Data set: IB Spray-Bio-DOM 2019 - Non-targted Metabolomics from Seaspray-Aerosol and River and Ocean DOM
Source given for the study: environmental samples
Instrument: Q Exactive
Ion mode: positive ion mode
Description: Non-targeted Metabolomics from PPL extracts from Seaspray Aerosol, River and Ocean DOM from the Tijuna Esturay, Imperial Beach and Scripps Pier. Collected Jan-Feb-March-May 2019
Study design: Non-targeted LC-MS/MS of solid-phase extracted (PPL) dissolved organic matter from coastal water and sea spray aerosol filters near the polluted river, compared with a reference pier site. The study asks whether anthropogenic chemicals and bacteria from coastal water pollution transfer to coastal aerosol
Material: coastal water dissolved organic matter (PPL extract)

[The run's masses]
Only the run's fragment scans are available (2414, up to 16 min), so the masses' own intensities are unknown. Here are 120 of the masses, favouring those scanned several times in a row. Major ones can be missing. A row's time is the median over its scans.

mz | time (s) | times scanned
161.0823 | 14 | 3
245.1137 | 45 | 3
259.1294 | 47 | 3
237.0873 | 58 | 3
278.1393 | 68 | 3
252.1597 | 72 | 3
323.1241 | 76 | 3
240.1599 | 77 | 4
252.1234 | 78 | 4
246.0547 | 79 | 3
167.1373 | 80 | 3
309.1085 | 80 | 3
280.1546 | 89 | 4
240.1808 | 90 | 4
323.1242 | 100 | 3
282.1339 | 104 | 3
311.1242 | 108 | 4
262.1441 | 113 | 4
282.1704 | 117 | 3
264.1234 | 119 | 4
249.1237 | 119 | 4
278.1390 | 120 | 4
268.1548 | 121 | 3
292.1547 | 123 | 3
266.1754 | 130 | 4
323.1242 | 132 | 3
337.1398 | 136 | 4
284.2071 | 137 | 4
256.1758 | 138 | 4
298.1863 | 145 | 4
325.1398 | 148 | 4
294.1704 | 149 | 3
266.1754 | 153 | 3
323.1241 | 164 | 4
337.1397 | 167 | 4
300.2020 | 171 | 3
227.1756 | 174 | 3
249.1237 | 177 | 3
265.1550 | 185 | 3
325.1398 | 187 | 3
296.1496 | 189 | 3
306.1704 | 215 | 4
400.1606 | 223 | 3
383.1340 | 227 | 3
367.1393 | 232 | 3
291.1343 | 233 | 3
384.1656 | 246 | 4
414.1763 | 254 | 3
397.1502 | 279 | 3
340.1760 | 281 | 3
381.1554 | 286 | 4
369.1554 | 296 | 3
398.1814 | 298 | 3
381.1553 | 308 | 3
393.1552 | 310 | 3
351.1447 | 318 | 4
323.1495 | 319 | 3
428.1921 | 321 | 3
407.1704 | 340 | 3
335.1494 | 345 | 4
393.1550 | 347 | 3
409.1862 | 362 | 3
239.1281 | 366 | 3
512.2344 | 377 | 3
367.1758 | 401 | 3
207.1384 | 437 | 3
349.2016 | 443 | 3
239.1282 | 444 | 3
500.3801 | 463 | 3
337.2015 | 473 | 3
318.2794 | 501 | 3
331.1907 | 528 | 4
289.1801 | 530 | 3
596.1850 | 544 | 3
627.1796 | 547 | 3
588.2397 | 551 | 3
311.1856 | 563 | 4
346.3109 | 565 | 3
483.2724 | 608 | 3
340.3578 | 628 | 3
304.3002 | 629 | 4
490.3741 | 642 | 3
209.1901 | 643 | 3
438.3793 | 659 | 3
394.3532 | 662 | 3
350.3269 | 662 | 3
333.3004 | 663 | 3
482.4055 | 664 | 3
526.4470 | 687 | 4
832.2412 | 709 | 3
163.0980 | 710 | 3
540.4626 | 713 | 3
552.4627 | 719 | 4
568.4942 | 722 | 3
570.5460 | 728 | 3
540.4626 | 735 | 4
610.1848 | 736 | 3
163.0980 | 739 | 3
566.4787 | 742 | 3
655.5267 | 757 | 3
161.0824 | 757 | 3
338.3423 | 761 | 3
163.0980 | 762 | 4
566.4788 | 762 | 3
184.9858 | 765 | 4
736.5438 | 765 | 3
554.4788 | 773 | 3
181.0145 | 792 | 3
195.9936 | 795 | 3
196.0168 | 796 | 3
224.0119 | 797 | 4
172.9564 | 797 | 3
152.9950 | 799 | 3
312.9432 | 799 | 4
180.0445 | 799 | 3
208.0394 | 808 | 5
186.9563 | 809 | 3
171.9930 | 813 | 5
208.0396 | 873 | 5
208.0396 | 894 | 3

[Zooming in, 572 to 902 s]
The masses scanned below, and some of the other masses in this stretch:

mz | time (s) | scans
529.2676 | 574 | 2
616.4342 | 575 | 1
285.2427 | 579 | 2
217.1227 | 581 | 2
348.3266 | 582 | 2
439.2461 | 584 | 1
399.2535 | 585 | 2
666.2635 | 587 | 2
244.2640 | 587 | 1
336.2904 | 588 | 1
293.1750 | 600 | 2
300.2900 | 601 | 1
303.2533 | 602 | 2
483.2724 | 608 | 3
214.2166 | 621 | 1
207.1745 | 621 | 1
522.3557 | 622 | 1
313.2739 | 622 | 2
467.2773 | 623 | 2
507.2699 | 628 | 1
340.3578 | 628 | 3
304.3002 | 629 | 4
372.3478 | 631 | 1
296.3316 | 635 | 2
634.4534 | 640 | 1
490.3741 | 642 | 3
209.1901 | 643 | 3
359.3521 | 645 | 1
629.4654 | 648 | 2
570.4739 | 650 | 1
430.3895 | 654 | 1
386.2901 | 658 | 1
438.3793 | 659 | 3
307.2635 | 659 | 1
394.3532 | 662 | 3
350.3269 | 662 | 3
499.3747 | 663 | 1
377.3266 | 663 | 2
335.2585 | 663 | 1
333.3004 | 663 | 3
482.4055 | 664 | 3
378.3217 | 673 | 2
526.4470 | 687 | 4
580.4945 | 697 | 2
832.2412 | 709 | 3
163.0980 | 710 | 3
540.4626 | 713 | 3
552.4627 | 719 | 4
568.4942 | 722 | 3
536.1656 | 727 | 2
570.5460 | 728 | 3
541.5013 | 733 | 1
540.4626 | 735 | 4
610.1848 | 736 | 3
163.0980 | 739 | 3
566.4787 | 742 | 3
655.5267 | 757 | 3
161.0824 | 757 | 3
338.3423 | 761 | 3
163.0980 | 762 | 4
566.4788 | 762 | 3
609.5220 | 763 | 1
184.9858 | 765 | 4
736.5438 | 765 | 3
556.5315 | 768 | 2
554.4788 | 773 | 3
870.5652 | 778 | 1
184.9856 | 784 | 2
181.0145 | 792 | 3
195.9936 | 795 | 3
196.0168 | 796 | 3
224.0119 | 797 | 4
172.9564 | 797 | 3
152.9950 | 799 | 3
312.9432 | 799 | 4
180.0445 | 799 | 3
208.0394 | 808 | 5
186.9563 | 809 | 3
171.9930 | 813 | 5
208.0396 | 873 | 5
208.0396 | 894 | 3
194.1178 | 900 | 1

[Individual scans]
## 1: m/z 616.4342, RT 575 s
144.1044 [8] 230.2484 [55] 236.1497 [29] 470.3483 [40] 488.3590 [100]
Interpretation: Tentative formulas, best first: C33H63NO7P+ 0.48.

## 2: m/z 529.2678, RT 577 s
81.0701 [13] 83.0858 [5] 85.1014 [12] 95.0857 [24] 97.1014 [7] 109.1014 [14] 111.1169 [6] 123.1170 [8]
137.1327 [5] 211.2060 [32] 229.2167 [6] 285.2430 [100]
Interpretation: Likely the lipid SQMG 14:0 (C23H44O11S, [M+H]+).
Peaks: 81.0701 = C6H9+; 83.0858 = C6H11+; 85.1014 = C6H13+; 95.0857 = C7H11+; 97.1014 = C7H13+; 109.1014 = C8H13+; 111.1169 = C8H15+; 123.1170 = C9H15+; 137.1327 = C10H17+; 211.2060 = C14H27O+; 229.2167 = C14H29O2+; 285.2430 = C17H33O3+

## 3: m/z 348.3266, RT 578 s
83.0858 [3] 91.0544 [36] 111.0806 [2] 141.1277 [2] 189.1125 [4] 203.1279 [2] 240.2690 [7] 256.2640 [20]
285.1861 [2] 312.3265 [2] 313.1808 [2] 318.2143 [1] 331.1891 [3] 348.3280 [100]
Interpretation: Likely formula C23H42NO ([M]+, ion C23H42NO+). Likely class: Benzene and substituted derivatives.
Peaks: 83.0858 = C6H11+; 91.0544 = C7H7+; 111.0806 = C7H11O+; 141.1277 = C9H17O+; 240.2690 = C16H34N+; 256.2640 = C16H34NO+ (C7H8 lost); 348.3280 = C23H42NO+ precursor
Structure candidates for C23H42NO [M]+, most likely first: CCCCCCCCCCCCC(O)C[N+](C)(C)Cc1ccccc1 (in silico), p=16%; none of these, p=84%

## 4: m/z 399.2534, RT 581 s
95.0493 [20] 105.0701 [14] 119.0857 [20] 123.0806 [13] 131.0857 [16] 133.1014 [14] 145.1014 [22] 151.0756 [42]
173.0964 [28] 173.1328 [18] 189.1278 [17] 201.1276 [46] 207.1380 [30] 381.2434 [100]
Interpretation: Likely formula C25H34O4 ([M+H]+, ion C25H35O4+).
Peaks: 95.0493 = C6H7O+; 105.0701 = C8H9+; 119.0857 = C9H11+; 123.0806 = C8H11O+; 131.0857 = C10H11+; 133.1014 = C10H13+; 145.1014 = C11H13+; 151.0756 = C9H11O2+; 173.0964 = C12H13O+; 173.1328 = C13H17+; 189.1278 = C13H17O+; 201.1276 = C14H17O+; 207.1380 = C13H19O2+; 381.2434 = C25H33O3+ (H2O lost)

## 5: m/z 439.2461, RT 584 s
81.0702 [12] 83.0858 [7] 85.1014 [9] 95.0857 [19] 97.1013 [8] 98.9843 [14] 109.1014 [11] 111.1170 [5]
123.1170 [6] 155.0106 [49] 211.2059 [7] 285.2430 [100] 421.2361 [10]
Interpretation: Ion formula C20H40O8P+; adduct and structure open. Likely class: Glycerophospholipids.
Peaks: 81.0702 = C6H9+; 83.0858 = C6H11+; 85.1014 = C6H13+; 95.0857 = C7H11+; 97.1013 = C7H13+; 98.9843 = H4O4P+; 109.1014 = C8H13+; 111.1170 = C8H15+; 123.1170 = C9H15+; 155.0106 = C3H8O5P+; 211.2059 = C14H27O+; 285.2430 = C17H33O3+; 421.2361 = C20H38O7P+ (H2O lost)

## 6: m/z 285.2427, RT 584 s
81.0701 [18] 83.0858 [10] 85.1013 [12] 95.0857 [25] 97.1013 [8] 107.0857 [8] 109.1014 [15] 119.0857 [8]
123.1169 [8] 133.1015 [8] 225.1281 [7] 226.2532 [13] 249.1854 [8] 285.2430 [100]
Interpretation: Tentatively the lipid MG 14:0 (C17H34O4, [M+H-H2O]+).
Peaks: 81.0701 = C6H9+; 83.0858 = C6H11+; 85.1013 = C6H13+; 95.0857 = C7H11+; 97.1013 = C7H13+; 107.0857 = C8H11+; 109.1014 = C8H13+; 119.0857 = C9H11+; 123.1169 = C9H15+; 133.1015 = C10H13+; 285.2430 = C17H33O3+ precursor

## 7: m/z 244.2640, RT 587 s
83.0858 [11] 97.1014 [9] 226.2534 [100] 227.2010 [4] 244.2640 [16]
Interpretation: Ion formula C15H34NO+; adduct and structure open.
Peaks: 83.0858 = C6H11+; 97.1014 = C7H13+; 226.2534 = C15H32N+ (H2O lost); 244.2640 = C15H34NO+ precursor

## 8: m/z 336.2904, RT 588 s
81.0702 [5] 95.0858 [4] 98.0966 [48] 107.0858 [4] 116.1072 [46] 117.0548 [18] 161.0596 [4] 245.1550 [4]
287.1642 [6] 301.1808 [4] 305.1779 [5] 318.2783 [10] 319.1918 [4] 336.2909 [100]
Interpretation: Likely formula C21H37NO2 ([M+H]+, ion C21H38NO2+).
Peaks: 81.0702 = C6H9+; 95.0858 = C7H11+; 98.0966 = C6H12N+; 107.0858 = C8H11+; 116.1072 = C6H14NO+; 336.2909 = C21H38NO2+ precursor

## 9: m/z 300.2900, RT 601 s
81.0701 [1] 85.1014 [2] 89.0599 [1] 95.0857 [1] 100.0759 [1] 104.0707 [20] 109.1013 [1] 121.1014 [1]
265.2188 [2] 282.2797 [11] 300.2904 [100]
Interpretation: Likely formula C18H37NO2 ([M+H]+, ion C18H38NO2+).
Peaks: 81.0701 = C6H9+; 85.1014 = C6H13+; 95.0857 = C7H11+; 100.0759 = C5H10NO+; 104.0707 = C4H10NO2+; 109.1013 = C8H13+; 121.1014 = C9H13+; 282.2797 = C18H36NO+ (H2O lost); 300.2904 = C18H38NO2+ precursor

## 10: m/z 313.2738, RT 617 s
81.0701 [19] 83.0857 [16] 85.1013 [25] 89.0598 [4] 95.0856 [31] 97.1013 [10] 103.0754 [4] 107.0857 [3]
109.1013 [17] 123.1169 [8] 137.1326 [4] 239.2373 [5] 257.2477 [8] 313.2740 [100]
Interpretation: Ion formula C19H37O3+; adduct and structure open.
Peaks: 81.0701 = C6H9+; 83.0857 = C6H11+; 85.1013 = C6H13+; 95.0856 = C7H11+; 97.1013 = C7H13+; 103.0754 = C5H11O2+; 107.0857 = C8H11+; 109.1013 = C8H13+; 123.1169 = C9H15+; 137.1326 = C10H17+; 239.2373 = C16H31O+ (C3H6O2 lost); 257.2477 = C16H33O2+ (C3H4O lost); 313.2740 = C19H37O3+ precursor

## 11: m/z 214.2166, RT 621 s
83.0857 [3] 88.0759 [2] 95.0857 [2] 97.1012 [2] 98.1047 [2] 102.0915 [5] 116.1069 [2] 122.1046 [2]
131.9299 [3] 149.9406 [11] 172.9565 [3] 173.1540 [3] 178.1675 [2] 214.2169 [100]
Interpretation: Tentative composition C13H28NO+. This spectrum alone may not be enough to confirm it.

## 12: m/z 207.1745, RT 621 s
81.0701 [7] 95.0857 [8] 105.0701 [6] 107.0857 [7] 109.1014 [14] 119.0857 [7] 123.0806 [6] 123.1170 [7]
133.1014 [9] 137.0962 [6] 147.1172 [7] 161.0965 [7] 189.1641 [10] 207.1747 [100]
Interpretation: Ion formula C14H23O+; adduct and structure open.
Peaks: 81.0701 = C6H9+; 95.0857 = C7H11+; 105.0701 = C8H9+; 107.0857 = C8H11+; 109.1014 = C8H13+ (C6H10O lost); 119.0857 = C9H11+ (C5H12O lost); 123.0806 = C8H11O+ (C6H12 lost); 123.1170 = C9H15+ (C5H8O lost); 133.1014 = C10H13+ (C4H10O lost); 137.0962 = C9H13O+ (C5H10 lost); 147.1172 = C11H15+ (C3H8O lost); 189.1641 = C14H21+ (H2O lost); 207.1747 = C14H23O+ precursor

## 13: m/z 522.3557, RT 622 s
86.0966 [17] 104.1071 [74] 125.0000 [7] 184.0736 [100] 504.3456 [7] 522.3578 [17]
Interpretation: Lipid: LPC 18:1 (C26H52NO7P, [M+H]+).
Peaks: 86.0966 = C5H12N+; 104.1071 = C5H14NO+; 125.0000 = C2H6O4P+; 184.0736 = C5H15NO4P+; 504.3456 = C26H51NO6P+ (H2O lost); 522.3578 = C26H53NO7P+ precursor

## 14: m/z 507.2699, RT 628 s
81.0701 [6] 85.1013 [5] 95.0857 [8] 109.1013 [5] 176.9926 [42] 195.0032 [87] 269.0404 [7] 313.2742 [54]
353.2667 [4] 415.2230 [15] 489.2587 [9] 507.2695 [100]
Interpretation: Lipid LPG 16:0 (C22H45O9P, [M+Na]+); chains and positions are not fixed.
Peaks: 81.0701 = C6H9+; 85.1013 = C6H13+; 95.0857 = C7H11+; 109.1013 = C8H13+; 176.9926 = C3H7NaO5P+; 195.0032 = C3H9NaO6P+; 269.0404 = C6H15NaO8P+; 313.2742 = C19H37O3+; 353.2667 = C19H38NaO4+; 415.2230 = C19H37NaO6P+ (C3H8O3 lost); 489.2587 = C22H43NaO8P+ (H2O lost); 507.2695 = C22H45NaO9P+ precursor

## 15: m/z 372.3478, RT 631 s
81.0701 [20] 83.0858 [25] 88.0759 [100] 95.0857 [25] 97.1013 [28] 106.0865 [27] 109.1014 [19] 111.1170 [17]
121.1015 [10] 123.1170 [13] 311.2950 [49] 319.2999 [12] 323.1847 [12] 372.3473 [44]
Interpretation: Ion formula C22H46NO3+; adduct and structure open.
Peaks: 81.0701 = C6H9+; 83.0858 = C6H11+; 95.0857 = C7H11+; 97.1013 = C7H13+; 109.1014 = C8H13+; 111.1170 = C8H15+; 121.1015 = C9H13+; 123.1170 = C9H15+; 311.2950 = C20H39O2+ (C2H7NO lost); 319.2999 = C22H39O+ (2 H2O + NH3 lost); 372.3473 = C22H46NO3+ precursor

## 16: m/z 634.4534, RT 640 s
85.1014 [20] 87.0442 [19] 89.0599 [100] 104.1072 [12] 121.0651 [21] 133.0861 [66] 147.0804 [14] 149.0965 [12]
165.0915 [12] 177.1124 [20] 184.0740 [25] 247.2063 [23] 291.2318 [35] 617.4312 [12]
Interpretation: Ion formula C33H64NO10+; adduct and structure open. Likely class: Phenol ethers.
Peaks: 85.1014 = C6H13+; 87.0442 = C4H7O2+; 89.0599 = C4H9O2+; 121.0651 = C8H9O+; 133.0861 = C6H13O3+; 147.0804 = C10H11O+; 149.0965 = C10H13O+; 165.0915 = C10H13O2+; 177.1124 = C8H17O4+; 247.2063 = C17H27O+; 291.2318 = C19H31O2+

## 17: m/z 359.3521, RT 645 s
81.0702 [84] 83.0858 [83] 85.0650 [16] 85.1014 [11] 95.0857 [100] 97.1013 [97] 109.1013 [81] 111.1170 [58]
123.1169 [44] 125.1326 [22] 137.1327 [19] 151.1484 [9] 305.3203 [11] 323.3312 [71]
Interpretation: Likely formula C22H46O3 ([M+H]+, ion C22H47O3+).
Peaks: 81.0702 = C6H9+; 83.0858 = C6H11+; 85.0650 = C5H9O+; 85.1014 = C6H13+; 95.0857 = C7H11+; 97.1013 = C7H13+; 109.1013 = C8H13+; 111.1170 = C8H15+; 123.1169 = C9H15+; 125.1326 = C9H17+; 137.1327 = C10H17+; 151.1484 = C11H19+; 305.3203 = C22H41+ (3 H2O lost); 323.3312 = C22H43O+ (2 H2O lost)

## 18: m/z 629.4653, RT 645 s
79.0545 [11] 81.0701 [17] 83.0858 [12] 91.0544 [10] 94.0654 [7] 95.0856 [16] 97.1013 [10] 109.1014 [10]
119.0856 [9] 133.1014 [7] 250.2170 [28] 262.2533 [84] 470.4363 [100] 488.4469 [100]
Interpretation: Likely formula C34H65N2O6P ([M+H]+, ion C34H66N2O6P+). Likely class: Organic phosphoric acids and derivatives.
Peaks: 79.0545 = C6H7+; 81.0701 = C6H9+; 83.0858 = C6H11+; 91.0544 = C7H7+; 94.0654 = C6H8N+; 95.0856 = C7H11+; 97.1013 = C7H13+; 109.1014 = C8H13+; 119.0856 = C9H11+; 133.1014 = C10H13+; 250.2170 = C16H28NO+; 262.2533 = C18H32N+; 470.4363 = C32H56NO+; 488.4469 = C32H58NO2+

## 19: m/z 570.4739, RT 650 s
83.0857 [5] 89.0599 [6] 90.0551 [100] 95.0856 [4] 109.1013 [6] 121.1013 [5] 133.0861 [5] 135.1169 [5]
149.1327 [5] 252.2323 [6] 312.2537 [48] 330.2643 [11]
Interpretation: Ion formula C33H64NO6+; adduct and structure open. Likely class: Carboxylic acids and derivatives.
Peaks: 83.0857 = C6H11+; 90.0551 = C3H8NO2+; 95.0856 = C7H11+; 109.1013 = C8H13+; 121.1013 = C9H13+; 135.1169 = C10H15+; 149.1327 = C11H17+; 252.2323 = C16H30NO+; 312.2537 = C18H34NO3+; 330.2643 = C18H36NO4+

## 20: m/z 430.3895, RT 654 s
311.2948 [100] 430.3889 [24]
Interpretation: Ion formula C25H52NO4+; adduct and structure open. Likely class: Fatty Acyls.
Peaks: 311.2948 = C20H39O2+; 430.3889 = C25H52NO4+ precursor

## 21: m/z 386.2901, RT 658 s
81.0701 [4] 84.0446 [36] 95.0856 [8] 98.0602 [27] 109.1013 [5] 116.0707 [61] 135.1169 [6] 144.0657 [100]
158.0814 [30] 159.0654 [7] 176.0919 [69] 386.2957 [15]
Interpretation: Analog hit: aminoadipic-acid-C14:0 | CCCCCCCCCCCCCC(=O)NC(CCCC(=O)O)C(=O)O | [M+H]+ | delta +14.0157 | +CH2. So [M+H]+ of C21H39NO5. Probably one more CH2 (methylated form or homolog); the site is not known.
Peaks: 81.0701 = C6H9+; 84.0446 = C4H6NO+; 95.0856 = C7H11+; 98.0602 = C5H8NO+; 109.1013 = C8H13+; 116.0707 = C5H10NO2+; 144.0657 = C6H10NO3+; 158.0814 = C7H12NO3+; 159.0654 = C7H11O4+; 176.0919 = C7H14NO4+

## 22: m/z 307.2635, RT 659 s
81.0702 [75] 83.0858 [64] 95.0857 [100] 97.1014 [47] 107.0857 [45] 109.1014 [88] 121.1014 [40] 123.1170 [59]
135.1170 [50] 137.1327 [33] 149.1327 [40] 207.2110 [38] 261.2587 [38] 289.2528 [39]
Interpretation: Ion formula C20H35O2+; adduct and structure open.
Peaks: 81.0702 = C6H9+; 83.0858 = C6H11+; 95.0857 = C7H11+; 97.1014 = C7H13+; 107.0857 = C8H11+; 109.1014 = C8H13+; 121.1014 = C9H13+; 123.1170 = C9H15+; 135.1170 = C10H15+; 137.1327 = C10H17+; 149.1327 = C11H17+; 207.2110 = C15H27+; 261.2587 = C19H33+ (CH2O2 lost); 289.2528 = C20H33O+ (H2O lost)

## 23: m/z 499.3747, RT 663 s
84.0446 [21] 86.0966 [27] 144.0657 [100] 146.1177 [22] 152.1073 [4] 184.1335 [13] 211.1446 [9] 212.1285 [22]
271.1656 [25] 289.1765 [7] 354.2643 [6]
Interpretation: Likely formula C27H50N2O6 ([M+H]+, ion C27H51N2O6+). Likely class: Carboxylic acids and derivatives.
Peaks: 84.0446 = C4H6NO+; 86.0966 = C5H12N+; 144.0657 = C6H10NO3+; 146.1177 = C7H16NO2+; 152.1073 = C9H14NO+; 184.1335 = C10H18NO2+; 211.1446 = C11H19N2O2+; 212.1285 = C11H18NO3+; 271.1656 = C13H23N2O4+; 289.1765 = C13H25N2O5+; 354.2643 = C20H36NO4+

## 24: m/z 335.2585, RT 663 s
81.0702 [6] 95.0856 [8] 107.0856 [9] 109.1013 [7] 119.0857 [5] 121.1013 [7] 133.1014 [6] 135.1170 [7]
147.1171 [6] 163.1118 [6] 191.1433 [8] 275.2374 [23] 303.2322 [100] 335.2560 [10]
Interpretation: Likely formula C21H34O3 ([M+H]+, ion C21H35O3+).
Peaks: 81.0702 = C6H9+; 95.0856 = C7H11+; 107.0856 = C8H11+; 109.1013 = C8H13+; 119.0857 = C9H11+; 121.1013 = C9H13+; 133.1014 = C10H13+; 135.1170 = C10H15+; 147.1171 = C11H15+; 163.1118 = C11H15O+; 191.1433 = C13H19O+; 275.2374 = C19H31O+ (C2H4O2 lost); 303.2322 = C20H31O2+ (CH4O lost); 335.2560 = C21H35O3+ precursor

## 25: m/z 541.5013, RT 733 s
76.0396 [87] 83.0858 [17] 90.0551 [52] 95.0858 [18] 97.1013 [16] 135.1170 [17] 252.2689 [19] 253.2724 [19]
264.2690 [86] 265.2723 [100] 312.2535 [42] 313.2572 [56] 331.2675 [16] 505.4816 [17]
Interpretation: Ion formula C33H66NO4+; adduct and structure open. The selected precursor is its M+1 isotope peak.

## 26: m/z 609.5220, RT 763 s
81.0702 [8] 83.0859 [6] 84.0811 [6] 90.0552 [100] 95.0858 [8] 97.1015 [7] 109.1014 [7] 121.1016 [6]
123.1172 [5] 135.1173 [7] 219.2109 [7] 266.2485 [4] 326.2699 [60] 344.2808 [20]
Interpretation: Tentative composition C36H69N2O5+.
Peaks: 81.0702 = C6H9+; 83.0859 = C6H11+; 84.0811 = C5H10N+; 90.0552 = C3H8NO2+; 95.0858 = C7H11+; 97.1015 = C7H13+; 109.1014 = C8H13+; 121.1016 = C9H13+; 123.1172 = C9H15+; 135.1173 = C10H15+; 219.2109 = C16H27+; 266.2485 = C17H32NO+; 326.2699 = C19H36NO3+; 344.2808 = C19H38NO4+

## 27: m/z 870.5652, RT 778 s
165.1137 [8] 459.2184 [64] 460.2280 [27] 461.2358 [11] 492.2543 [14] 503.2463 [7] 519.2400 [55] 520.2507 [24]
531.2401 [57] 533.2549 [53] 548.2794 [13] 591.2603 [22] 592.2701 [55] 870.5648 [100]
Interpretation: Tentative composition C40H88NO14S2+. This ion alone may not settle the call.

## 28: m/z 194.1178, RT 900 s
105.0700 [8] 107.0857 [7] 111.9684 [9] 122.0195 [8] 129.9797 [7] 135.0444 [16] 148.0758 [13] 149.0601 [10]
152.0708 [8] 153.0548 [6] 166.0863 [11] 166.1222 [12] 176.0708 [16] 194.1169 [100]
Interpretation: Likely formula C11H15NO2 ([M+H]+, ion C11H16NO2+).
Peaks: 105.0700 = C8H9+ (C3H7NO2 lost); 107.0857 = C8H11+ (C3H5NO2 lost); 135.0444 = C8H7O2+ (C3H9N lost); 148.0758 = C9H10NO+ (C2H6O lost); 149.0601 = C9H9O2+ (C2H7N lost); 152.0708 = C8H10NO2+ (C3H6 lost); 166.0863 = C9H12NO2+ (C2H4 lost); 166.1222 = C10H16NO+ (CO lost); 194.1169 = C11H16NO2+ precursor

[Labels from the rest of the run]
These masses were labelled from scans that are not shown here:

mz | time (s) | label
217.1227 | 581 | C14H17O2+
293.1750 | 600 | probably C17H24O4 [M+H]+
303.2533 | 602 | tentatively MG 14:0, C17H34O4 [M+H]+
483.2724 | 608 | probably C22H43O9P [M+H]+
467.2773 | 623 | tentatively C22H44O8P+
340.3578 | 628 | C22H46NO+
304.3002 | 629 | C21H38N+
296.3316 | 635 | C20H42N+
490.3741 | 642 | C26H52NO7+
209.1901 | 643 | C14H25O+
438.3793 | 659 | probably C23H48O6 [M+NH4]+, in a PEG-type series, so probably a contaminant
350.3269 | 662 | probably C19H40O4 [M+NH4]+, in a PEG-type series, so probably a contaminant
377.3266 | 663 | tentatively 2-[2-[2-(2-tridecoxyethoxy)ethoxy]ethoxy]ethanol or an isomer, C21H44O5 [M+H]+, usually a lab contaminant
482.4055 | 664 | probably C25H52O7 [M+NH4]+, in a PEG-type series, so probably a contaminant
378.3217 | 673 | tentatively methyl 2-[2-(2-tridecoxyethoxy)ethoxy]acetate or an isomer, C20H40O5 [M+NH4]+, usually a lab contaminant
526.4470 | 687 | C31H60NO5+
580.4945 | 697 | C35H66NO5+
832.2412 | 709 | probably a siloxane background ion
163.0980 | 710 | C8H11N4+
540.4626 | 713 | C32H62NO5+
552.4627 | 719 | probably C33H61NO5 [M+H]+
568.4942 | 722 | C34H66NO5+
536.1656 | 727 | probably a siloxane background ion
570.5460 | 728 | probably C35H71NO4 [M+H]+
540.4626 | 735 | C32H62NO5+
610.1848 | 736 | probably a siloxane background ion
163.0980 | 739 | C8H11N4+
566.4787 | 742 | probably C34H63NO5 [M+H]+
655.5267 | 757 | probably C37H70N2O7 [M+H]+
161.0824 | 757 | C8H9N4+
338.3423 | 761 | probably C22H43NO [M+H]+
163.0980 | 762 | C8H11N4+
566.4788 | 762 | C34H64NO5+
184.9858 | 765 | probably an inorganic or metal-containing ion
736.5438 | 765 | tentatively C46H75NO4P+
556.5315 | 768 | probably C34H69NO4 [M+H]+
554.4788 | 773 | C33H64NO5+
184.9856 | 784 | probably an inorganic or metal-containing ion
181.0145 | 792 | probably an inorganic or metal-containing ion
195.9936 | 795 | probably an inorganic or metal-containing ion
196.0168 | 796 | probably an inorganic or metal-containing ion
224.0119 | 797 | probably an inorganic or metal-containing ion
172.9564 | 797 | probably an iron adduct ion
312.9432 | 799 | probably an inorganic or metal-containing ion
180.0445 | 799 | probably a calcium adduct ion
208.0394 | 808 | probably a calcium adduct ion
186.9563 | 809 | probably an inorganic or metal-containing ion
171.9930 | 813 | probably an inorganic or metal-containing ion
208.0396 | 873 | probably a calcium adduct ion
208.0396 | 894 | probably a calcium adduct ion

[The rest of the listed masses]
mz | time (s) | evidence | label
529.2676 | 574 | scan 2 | likely SQMG 14:0, C23H44O11S [M+H]+
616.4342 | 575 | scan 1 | unknown
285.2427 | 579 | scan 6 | tentatively MG 14:0, C17H34O4 [M+H-H2O]+
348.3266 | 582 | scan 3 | probably C23H42NO [M]+
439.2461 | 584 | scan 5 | C20H40O8P+
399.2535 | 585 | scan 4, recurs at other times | probably C25H34O4 [M+H]+ (perhaps background, or a peak's tail)
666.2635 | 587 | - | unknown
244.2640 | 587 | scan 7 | C15H34NO+
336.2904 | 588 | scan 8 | probably C21H37NO2 [M+H]+
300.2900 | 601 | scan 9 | probably C18H37NO2 [M+H]+
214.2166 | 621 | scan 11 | tentatively C13H28NO+
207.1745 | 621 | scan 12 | C14H23O+
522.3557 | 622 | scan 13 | LPC 18:1, C26H52NO7P [M+H]+
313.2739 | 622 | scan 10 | C19H37O3+
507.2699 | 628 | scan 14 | LPG 16:0, C22H45O9P [M+Na]+
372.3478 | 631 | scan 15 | C22H46NO3+
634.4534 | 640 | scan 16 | C33H64NO10+, in a PEG-type series, so probably a contaminant
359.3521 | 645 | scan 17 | probably C22H46O3 [M+H]+
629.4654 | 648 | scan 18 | probably C34H65N2O6P [M+H]+
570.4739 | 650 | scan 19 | C33H64NO6+
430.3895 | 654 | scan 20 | C25H52NO4+
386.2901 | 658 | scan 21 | probably C21H39NO5 [M+H]+
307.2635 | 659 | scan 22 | C20H35O2+
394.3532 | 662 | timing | probably [M+NH4]+ of the molecule that gives 377.3266 (C21H44O5), usually a lab contaminant
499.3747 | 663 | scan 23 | probably C27H50N2O6 [M+H]+
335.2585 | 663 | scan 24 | probably C21H34O3 [M+H]+
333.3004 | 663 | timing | probably [M+H]+ of the molecule that gives 350.3269 (C19H40O4), in a PEG-type series, so probably a contaminant
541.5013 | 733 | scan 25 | perhaps an isotope peak of C33H66NO4+
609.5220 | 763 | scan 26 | tentatively C36H69N2O5+
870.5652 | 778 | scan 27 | tentatively C40H88NO14S2+
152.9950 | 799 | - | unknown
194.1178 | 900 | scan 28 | probably C11H15NO2 [M+H]+

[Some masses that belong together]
- At 662 s, 2 masses probably come from one molecule, C19H40O4, in a PEG-type series, so probably a contaminant: 350.3269 [M+NH4]+ and 333.3004 [M+H]+.
- At 663 s, 2 masses probably come from one molecule, tentatively 2-[2-[2-(2-tridecoxyethoxy)ethoxy]ethoxy]ethanol or an isomer (C21H44O5), usually a lab contaminant: 377.3266 [M+H]+ and 394.3532 [M+NH4]+.